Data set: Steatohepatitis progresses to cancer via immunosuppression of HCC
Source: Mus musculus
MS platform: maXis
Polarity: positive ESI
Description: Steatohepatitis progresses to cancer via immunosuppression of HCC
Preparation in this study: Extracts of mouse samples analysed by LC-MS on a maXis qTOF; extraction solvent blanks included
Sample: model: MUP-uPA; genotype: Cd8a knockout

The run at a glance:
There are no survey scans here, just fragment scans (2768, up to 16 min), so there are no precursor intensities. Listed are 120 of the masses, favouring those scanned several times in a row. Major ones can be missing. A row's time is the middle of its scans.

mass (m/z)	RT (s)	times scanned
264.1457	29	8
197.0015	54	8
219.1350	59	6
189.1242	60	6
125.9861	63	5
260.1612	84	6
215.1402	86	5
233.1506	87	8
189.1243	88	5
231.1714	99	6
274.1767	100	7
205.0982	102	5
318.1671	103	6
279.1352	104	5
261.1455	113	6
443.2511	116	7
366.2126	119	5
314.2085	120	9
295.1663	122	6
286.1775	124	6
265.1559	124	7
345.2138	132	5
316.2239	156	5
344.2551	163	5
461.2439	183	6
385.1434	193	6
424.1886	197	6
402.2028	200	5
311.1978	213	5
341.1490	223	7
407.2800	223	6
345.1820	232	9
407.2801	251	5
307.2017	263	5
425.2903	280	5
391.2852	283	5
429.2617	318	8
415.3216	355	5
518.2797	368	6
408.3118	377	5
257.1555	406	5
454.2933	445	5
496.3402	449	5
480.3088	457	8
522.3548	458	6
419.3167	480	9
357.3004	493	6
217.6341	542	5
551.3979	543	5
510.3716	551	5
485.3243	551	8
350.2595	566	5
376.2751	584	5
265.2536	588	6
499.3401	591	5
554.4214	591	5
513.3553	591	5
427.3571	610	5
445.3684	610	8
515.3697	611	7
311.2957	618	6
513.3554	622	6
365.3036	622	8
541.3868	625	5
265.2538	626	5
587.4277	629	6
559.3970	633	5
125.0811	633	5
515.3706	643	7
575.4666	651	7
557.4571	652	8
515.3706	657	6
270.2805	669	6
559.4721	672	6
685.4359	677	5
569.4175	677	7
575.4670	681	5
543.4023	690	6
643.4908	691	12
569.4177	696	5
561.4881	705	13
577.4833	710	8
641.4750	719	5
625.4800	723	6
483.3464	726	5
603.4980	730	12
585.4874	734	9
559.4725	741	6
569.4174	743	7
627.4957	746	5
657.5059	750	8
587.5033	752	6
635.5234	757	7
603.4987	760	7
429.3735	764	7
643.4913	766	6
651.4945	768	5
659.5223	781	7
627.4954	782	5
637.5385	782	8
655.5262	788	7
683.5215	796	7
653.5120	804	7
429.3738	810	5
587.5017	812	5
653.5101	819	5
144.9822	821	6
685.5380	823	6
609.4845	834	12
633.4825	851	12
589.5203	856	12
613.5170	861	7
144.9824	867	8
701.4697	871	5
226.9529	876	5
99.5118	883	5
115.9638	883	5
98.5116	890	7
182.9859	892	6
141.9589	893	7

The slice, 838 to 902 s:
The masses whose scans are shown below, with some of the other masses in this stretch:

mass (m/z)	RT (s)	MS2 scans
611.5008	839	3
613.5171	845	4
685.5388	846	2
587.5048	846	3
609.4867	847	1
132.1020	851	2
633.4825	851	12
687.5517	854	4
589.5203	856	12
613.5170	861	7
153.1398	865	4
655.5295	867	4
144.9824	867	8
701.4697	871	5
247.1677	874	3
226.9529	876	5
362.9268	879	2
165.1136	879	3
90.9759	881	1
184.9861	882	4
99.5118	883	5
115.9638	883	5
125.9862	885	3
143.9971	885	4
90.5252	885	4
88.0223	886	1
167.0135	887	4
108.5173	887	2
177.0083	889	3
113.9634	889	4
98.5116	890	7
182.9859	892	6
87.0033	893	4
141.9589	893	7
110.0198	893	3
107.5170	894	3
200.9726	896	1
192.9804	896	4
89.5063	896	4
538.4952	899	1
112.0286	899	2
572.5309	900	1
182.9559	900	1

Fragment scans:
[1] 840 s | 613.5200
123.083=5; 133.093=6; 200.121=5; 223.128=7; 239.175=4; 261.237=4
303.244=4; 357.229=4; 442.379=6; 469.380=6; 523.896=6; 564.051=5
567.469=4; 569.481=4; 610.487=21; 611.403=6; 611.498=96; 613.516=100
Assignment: Best ion formula, uncertain: C40H69O4+. This scan alone may not settle the call.

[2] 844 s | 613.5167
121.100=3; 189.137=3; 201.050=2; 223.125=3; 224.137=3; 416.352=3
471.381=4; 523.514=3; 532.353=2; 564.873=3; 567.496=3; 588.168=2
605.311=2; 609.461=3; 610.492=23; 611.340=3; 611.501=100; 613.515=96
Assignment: Best ion formula, uncertain: C40H69O4+. This scan alone may not settle the call.

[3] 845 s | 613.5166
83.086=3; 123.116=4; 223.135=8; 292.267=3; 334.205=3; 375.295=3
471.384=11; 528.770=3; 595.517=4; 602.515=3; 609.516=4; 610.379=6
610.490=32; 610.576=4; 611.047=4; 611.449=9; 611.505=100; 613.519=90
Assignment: Best ion formula, uncertain: C40H69O4+. This scan alone may not settle the call.

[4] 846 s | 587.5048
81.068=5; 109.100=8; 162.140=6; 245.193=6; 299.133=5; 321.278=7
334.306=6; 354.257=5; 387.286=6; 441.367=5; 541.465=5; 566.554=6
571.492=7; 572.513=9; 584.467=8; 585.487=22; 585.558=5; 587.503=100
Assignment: Best ion formula, uncertain: C38H67O4+.

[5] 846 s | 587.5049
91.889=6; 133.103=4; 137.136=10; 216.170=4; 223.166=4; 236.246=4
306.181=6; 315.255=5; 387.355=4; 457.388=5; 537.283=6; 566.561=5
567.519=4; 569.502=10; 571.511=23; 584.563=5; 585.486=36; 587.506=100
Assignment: Best ion formula, uncertain: C38H67O4+.

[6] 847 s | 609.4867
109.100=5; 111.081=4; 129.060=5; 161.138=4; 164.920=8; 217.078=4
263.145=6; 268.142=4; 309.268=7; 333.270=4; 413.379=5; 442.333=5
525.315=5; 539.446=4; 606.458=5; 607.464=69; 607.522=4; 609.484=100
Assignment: Best ion formula, uncertain: C38H66NaO4+. Another ion of the same compound would help confirm this.

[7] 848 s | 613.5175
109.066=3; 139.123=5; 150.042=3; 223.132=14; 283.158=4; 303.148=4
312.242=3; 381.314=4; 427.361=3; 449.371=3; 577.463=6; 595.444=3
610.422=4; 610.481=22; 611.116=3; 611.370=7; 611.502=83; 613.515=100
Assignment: Best ion formula, uncertain: C40H69O4+. This scan alone may not settle the call.

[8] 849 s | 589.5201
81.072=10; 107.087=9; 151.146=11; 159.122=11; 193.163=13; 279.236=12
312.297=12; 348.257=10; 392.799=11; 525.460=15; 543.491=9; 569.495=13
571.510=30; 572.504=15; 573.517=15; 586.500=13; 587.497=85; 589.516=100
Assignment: Best ion formula, uncertain: C38H69O4+.

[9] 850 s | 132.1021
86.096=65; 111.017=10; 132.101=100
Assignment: [M+H]+ of C6H13NO2; probably Leucine, CC(C)CC(N)C(=O)O or a near isomer. Confidence 0.72. Likely class: Carboxylic acids and derivatives.
Peaks: 86.096 C5H12N+ (loss of CH2O2) | 132.101 C6H14NO2+ (precursor)

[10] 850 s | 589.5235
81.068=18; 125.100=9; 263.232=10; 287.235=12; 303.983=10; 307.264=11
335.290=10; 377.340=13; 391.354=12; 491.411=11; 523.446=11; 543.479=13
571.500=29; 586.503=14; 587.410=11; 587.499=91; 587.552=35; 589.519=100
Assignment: Best ion formula, uncertain: C38H69O4+. This scan alone may not settle the call.

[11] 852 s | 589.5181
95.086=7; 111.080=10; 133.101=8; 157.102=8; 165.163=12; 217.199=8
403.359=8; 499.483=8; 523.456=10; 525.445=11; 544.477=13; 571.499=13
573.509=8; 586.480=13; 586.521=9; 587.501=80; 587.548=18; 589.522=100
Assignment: Best ion formula, uncertain: C38H69O4+. This scan alone may not settle the call.

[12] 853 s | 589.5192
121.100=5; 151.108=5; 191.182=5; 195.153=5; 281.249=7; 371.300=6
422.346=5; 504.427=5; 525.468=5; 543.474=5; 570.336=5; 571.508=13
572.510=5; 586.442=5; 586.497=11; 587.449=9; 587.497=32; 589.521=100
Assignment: Best ion formula, uncertain: C38H69O4+. This scan alone may not settle the call.

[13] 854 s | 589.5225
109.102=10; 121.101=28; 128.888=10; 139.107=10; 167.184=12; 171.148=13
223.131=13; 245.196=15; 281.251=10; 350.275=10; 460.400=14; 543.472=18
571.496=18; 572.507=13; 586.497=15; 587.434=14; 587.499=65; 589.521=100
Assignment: Best ion formula, uncertain: C38H69O4+. This scan alone may not settle the call.

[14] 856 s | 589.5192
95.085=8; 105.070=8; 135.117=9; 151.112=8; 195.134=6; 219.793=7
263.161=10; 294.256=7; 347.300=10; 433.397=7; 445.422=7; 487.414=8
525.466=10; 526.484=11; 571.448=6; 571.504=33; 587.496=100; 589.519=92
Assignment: Best ion formula, uncertain: C38H69O4+. This scan alone may not settle the call.

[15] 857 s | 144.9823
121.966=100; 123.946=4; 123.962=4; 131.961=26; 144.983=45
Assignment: Reads as inorganic or metal-containing ion. Confidence 0.80.

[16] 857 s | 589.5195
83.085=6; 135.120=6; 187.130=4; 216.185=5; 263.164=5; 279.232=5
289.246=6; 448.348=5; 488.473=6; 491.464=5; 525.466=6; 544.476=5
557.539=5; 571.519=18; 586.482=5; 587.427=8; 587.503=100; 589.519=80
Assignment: Best ion formula, uncertain: C38H69O4+.

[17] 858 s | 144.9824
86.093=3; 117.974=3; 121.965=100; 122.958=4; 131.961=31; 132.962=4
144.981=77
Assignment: Reads as inorganic or metal-containing ion. Confidence 0.80.

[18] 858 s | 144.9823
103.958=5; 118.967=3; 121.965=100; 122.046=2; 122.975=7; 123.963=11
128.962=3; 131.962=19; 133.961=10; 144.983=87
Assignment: Reads as inorganic or metal-containing ion. Confidence 0.80.

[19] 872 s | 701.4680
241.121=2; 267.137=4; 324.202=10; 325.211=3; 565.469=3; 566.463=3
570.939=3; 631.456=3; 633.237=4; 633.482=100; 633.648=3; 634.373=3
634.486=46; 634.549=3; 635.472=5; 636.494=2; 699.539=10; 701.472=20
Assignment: Formula candidates: C38H71O7P2+, score 0.11.

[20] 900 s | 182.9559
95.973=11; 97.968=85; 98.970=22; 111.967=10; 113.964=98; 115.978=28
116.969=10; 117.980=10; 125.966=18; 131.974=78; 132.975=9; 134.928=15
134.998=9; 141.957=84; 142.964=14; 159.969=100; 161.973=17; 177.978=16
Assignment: Reads as inorganic or metal-containing ion. Confidence 0.80.

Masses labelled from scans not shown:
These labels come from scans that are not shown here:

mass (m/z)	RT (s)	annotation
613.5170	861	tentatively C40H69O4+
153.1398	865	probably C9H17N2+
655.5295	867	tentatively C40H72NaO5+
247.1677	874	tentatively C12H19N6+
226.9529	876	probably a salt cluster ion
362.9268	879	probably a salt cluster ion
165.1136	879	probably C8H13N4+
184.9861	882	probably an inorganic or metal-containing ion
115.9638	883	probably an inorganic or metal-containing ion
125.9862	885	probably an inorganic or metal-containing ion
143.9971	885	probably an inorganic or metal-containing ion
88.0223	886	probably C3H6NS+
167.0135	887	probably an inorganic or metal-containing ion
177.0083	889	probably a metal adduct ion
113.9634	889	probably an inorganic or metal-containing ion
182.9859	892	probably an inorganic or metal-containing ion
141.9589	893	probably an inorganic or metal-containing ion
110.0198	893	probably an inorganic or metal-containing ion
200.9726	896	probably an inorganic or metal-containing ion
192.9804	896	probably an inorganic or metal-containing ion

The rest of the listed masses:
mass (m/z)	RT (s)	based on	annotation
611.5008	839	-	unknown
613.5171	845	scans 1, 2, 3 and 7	tentatively C40H69O4+
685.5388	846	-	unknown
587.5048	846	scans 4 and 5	tentatively C38H67O4+
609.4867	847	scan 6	tentatively C38H66NaO4+
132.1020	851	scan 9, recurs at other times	likely Leucine or an isomer, C6H13NO2 [M+H]+ (perhaps background, or a peak's tail)
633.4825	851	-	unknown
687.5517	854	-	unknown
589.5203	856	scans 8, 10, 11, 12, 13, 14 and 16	tentatively C38H69O4+
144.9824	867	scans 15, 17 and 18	probably an inorganic or metal-containing ion
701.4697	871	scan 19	unknown
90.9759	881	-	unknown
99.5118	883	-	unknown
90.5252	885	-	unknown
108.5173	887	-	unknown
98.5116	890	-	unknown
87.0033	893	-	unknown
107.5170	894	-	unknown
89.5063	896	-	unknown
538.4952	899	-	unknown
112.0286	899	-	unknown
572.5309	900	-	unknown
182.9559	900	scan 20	probably an inorganic or metal-containing ion